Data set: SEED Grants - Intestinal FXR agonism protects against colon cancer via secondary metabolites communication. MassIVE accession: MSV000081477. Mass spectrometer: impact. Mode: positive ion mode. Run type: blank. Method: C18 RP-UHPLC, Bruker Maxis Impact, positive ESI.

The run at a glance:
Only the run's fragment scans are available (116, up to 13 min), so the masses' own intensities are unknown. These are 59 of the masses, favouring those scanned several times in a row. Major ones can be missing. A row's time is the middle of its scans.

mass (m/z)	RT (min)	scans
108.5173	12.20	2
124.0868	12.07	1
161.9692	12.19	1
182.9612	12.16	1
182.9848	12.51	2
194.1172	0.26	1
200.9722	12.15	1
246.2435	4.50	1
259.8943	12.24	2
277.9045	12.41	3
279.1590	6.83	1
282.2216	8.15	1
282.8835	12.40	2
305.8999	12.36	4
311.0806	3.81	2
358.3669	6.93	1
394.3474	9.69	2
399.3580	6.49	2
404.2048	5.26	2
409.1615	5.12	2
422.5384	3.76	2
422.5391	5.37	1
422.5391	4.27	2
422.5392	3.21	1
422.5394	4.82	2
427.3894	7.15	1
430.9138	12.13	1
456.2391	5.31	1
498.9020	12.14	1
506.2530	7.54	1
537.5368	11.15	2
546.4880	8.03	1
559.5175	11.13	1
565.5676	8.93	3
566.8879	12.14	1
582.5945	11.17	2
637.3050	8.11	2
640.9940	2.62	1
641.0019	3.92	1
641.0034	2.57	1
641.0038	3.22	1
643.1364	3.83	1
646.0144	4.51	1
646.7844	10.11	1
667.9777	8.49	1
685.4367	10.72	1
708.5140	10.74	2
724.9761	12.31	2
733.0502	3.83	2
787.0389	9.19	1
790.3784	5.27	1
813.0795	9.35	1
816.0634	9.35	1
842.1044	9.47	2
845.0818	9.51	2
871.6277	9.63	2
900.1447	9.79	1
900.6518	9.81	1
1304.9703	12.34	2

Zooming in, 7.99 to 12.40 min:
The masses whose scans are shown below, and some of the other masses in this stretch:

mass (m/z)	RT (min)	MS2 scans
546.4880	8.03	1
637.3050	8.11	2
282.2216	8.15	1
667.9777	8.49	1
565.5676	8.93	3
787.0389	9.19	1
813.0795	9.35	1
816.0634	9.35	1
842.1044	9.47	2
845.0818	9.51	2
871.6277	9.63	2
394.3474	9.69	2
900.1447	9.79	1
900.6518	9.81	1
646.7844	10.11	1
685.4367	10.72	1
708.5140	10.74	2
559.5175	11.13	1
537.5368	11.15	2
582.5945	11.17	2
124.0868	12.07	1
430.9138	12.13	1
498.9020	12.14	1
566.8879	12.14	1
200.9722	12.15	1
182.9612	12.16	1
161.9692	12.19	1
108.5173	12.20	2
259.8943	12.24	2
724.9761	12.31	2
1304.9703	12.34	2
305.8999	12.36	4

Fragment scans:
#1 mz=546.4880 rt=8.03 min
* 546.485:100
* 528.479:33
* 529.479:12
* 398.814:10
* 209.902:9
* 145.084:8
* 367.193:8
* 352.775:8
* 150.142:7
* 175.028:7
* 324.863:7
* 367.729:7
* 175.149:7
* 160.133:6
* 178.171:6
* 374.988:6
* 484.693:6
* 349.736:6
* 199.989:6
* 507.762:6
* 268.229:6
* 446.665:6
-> Ion formula probably C35H64NO3+.

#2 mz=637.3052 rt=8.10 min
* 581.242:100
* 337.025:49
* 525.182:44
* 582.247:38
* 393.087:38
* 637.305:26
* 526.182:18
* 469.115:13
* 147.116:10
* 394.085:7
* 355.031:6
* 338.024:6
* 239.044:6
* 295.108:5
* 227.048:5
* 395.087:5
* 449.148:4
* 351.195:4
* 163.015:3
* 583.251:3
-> Ion formula probably C33H51O8P2+.
Fragment ions:
- 147.116: C11H15+
- 239.044: C4H17O7P2+
- 393.087: C15H23O8P2+
- 469.115: C21H27O8P2+
- 525.182: C25H35O8P2+
- 581.242: C29H43O8P2+ (loss of C4H8)
- 637.305: C33H51O8P2+ precursor
Possible structures for C33H50O8P2 [M+H]+ (probability):
- 47% CC(C)(C)c1ccc(OP2(=O)OCC3(CO2)COP(=O)(Oc2ccc(C(C)(C)C)cc2C(C)(C)C)OC3)c(C(C)(C)C)c1
- 53% none of these

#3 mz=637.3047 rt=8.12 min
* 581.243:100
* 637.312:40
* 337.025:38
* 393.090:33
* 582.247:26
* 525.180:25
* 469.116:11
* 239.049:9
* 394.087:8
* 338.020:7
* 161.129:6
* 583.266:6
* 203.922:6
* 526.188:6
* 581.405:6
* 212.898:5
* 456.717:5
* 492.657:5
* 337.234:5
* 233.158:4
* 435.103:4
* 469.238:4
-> Ion formula probably C33H51O8P2+.
Fragment ions:
- 337.025: C18H10O5P+
- 469.116: C21H27O8P2+
- 469.238: C31H33O4+
- 525.180: C25H35O8P2+
- 581.243: C29H43O8P2+ (loss of C4H8)
Possible structures for C33H50O8P2 [M+H]+ (probability):
- 47% CC(C)(C)c1ccc(OP2(=O)OCC3(CO2)COP(=O)(Oc2ccc(C(C)(C)C)cc2C(C)(C)C)OC3)c(C(C)(C)C)c1
- 53% none of these

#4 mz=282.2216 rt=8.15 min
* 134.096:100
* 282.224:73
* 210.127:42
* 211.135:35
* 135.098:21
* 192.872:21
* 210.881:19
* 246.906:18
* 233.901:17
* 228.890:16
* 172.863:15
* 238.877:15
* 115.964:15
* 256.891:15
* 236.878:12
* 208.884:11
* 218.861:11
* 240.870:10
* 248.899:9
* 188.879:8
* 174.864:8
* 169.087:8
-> Ranked ion formulas (unconfirmed): C20H28N+, score 0.19. Low-mass fragments fit 134.096 C9H12N+.

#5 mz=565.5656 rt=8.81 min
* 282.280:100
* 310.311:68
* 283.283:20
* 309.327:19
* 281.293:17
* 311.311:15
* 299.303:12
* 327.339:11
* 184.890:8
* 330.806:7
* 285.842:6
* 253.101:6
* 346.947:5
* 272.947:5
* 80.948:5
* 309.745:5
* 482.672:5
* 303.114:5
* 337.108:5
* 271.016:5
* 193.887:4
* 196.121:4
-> Likely N-[2-(hexadecanoylamino)ethyl]octadecanamide, CCCCCCCCCCCCCCCCCC(=O)NCCNC(=O)CCCCCCCCCCCCCCC or a close isomer (C36H72N2O2, [M+H]+). This scan alone may not settle the call.
Fragment ions:
- 281.293: C18H37N2+
- 282.280: C18H36NO+
- 309.327: C20H41N2+
- 310.311: C20H40NO+

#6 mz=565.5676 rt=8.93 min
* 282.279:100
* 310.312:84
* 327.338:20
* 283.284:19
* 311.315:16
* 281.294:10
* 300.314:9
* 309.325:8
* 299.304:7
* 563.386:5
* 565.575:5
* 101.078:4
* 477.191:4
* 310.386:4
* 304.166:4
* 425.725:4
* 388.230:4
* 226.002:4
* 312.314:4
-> Likely N-[2-(hexadecanoylamino)ethyl]octadecanamide, CCCCCCCCCCCCCCCCCC(=O)NCCNC(=O)CCCCCCCCCCCCCCC or a close isomer (C36H72N2O2, [M+H]+). This scan alone may not settle the call.
Fragment ions:
- 281.294: C18H37N2+
- 282.279: C18H36NO+
- 299.304: C18H39N2O+
- 309.325: C20H41N2+
- 327.338: C20H43N2O+

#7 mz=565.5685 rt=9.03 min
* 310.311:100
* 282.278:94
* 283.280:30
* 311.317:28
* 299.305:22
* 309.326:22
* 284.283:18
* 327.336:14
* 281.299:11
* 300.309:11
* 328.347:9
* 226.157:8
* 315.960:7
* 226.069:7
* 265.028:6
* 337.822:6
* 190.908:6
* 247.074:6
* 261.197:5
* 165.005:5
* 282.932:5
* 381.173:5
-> Likely N-[2-(hexadecanoylamino)ethyl]octadecanamide, CCCCCCCCCCCCCCCCCC(=O)NCCNC(=O)CCCCCCCCCCCCCCC or a close isomer (C36H72N2O2, [M+H]+).
Fragment ions:
- 282.278: C18H36NO+
- 299.305: C18H39N2O+
- 309.326: C20H41N2+
- 310.311: C20H40NO+
- 327.336: C20H43N2O+

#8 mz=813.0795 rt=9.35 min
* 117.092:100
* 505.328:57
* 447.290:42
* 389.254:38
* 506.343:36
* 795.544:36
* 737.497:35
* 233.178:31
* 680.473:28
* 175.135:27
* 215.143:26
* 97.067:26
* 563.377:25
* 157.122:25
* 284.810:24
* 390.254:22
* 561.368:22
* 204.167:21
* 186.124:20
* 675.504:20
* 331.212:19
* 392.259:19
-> Low-mass fragments fit 157.122 C9H17O2+, 117.092 C6H13O2+.

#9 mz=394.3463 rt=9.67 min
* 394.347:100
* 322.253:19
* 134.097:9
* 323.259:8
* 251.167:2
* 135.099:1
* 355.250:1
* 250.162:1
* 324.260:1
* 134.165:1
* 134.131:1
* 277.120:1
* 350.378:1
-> Tentatively DODPA, CC(C)(C)CC(C)(C)c1ccc(Nc2ccc(C(C)(C)CC(C)(C)C)cc2)cc1 (C28H43N, [M+H]+).
Fragment ions:
- 134.097: C9H12N+
- 322.253: C23H32N+ (loss of C5H12)
- 394.347: C28H44N+ precursor
Possible structures for C28H43N [M+H]+ (probability):
- 68% DODPA, CC(C)(C)CC(C)(C)c1ccc(Nc2ccc(C(C)(C)CC(C)(C)C)cc2)cc1
- 12% CCCCCC(C)(C)c1ccc(Nc2ccc(C(C)(C)CCCCC)cc2)cc1
- 4% CCC(C)(C)C(C)(C)c1ccc(Nc2ccc(C(C)(C)C(C)(C)CC)cc2)cc1
- 16% none of these

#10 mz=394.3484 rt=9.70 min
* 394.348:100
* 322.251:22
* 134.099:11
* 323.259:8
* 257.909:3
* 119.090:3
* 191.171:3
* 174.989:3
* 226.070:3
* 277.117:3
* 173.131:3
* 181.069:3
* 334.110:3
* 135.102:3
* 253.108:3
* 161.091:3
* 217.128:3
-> Tentatively DODPA, CC(C)(C)CC(C)(C)c1ccc(Nc2ccc(C(C)(C)CC(C)(C)C)cc2)cc1 (C28H43N, [M+H]+).

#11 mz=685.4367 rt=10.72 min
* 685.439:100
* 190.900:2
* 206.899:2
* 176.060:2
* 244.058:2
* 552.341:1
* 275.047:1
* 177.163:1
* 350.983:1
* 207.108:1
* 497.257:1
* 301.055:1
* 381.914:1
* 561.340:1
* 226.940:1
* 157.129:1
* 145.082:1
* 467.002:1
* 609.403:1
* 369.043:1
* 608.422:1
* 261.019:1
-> Ion formula probably C42H63NaO4P+. This scan alone may not settle the call.

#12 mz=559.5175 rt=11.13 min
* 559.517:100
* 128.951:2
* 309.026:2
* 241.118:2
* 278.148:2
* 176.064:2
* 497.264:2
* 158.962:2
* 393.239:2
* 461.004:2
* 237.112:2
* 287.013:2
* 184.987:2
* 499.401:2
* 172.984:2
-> Ion formula probably C34H68N2NaO2+. Another ion of the same compound would help confirm this.

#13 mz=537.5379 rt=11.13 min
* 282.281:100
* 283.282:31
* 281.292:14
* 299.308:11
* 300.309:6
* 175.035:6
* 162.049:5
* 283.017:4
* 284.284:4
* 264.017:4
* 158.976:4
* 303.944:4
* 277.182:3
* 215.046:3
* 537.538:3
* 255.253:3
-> Ion formula probably C34H69N2O2+. This scan alone may not settle the call.

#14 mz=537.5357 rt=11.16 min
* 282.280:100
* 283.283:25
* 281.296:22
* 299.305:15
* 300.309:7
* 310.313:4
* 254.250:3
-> Likely formula C34H68N2O2 ([M+H]+, ion C34H69N2O2+). This scan alone may not settle the call.
Fragment ions:
- 281.296: C18H37N2+
- 282.280: C18H36NO+
- 299.305: C18H39N2O+
Possible structures for C34H68N2O2 [M+H]+ (probability):
- 45% N-[2-(hexadecanoylamino)ethyl]hexadecanamide, CCCCCCCCCCCCCCCC(=O)NCCNC(=O)CCCCCCCCCCCCCCC
- 55% none of these

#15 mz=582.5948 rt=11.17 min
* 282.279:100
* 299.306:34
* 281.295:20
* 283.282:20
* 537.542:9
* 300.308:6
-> Tentatively N-[2-(hexadecanoylamino)ethyl]octadecanamide, CCCCCCCCCCCCCCCCCC(=O)NCCNC(=O)CCCCCCCCCCCCCCC or a related isomer (C36H72N2O2, [M+NH4]+). This scan alone may not settle the call.
Fragment ions:
- 281.295: C18H37N2+
- 282.279: C18H36NO+
- 299.306: C18H39N2O+

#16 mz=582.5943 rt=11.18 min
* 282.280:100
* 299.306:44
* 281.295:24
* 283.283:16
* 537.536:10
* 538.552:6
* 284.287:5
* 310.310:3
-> Tentatively N-[2-(hexadecanoylamino)ethyl]octadecanamide, CCCCCCCCCCCCCCCCCC(=O)NCCNC(=O)CCCCCCCCCCCCCCC or a related isomer (C36H72N2O2, [M+NH4]+).
Fragment ions:
- 281.295: C18H37N2+
- 282.280: C18H36NO+
- 299.306: C18H39N2O+
- 537.536: C34H69N2O2+ (loss of C2H7N)

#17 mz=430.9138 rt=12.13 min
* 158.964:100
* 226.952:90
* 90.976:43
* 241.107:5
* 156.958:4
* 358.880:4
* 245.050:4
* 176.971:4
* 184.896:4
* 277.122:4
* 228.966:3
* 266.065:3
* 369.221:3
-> Reads as salt cluster ion.

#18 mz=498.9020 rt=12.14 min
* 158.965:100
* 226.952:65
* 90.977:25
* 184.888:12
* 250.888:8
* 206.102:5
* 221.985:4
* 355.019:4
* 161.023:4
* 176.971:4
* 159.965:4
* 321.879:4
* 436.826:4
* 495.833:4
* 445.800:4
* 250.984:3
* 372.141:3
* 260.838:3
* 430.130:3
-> Reads as salt cluster ion.

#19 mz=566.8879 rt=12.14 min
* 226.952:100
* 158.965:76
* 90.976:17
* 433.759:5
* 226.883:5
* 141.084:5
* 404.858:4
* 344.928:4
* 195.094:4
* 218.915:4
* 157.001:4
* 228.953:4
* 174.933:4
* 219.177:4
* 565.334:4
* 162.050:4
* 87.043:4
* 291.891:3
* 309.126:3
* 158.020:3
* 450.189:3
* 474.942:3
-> Reads as salt cluster ion.

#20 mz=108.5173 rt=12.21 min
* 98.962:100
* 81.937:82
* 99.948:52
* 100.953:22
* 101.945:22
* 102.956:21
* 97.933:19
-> Reads as inorganic or metal-containing ion.

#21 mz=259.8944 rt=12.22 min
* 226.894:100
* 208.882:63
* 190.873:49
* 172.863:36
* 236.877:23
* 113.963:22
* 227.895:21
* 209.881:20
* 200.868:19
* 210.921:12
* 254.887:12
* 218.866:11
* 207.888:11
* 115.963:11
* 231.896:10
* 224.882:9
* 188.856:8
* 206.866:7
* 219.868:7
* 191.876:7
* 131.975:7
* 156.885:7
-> Reads as inorganic or metal-containing ion.

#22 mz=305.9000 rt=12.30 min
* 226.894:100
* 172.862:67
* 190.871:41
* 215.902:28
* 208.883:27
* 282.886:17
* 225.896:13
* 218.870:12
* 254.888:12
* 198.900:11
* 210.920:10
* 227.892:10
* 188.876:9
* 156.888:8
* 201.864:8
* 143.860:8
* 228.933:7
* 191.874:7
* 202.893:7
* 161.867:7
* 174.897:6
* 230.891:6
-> Reads as inorganic or metal-containing ion.

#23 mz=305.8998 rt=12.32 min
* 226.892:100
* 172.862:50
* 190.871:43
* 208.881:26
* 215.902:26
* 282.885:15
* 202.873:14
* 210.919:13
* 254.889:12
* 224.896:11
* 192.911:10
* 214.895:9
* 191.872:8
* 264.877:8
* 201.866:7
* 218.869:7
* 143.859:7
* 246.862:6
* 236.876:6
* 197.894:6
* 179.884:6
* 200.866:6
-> Reads as inorganic or metal-containing ion.

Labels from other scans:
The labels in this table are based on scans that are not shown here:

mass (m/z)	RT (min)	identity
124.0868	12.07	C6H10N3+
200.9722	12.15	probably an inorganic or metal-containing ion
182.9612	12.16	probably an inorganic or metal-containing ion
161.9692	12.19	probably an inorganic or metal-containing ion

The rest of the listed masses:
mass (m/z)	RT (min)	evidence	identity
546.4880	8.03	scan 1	tentatively C35H64NO3+
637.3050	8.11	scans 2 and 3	tentatively C33H51O8P2+
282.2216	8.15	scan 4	unlabelled
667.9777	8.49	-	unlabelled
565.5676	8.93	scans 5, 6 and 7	likely N-[2-(hexadecanoylamino)ethyl]octadecanamide or an isomer, C36H72N2O2 [M+H]+, usually a lab contaminant
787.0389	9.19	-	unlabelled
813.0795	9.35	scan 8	unlabelled
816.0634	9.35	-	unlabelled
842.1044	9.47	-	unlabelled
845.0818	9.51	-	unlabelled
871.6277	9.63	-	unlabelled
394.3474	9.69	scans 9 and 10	tentatively DODPA, C28H43N [M+H]+, usually a lab contaminant
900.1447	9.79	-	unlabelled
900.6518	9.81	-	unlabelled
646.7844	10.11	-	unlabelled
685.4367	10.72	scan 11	tentatively C42H63NaO4P+
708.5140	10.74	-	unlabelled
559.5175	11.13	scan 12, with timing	probably [M+Na]+ of the molecule that gives 537.5368 (C34H68N2O2)
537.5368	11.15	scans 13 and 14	probably C34H68N2O2 [M+H]+
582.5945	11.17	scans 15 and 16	tentatively N-[2-(hexadecanoylamino)ethyl]octadecanamide or an isomer, C36H72N2O2 [M+NH4]+, usually a lab contaminant
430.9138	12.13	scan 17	probably a salt cluster ion
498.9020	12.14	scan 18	probably a salt cluster ion
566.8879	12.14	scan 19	probably a salt cluster ion
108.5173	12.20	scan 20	probably an inorganic or metal-containing ion
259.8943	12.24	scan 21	probably an inorganic or metal-containing ion
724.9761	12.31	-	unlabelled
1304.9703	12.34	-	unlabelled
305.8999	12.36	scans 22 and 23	probably an inorganic or metal-containing ion

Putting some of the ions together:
- At 11.15 min, 2 masses probably come from one molecule, C34H68N2O2: 537.5368 [M+H]+ and 559.5175 [M+Na]+.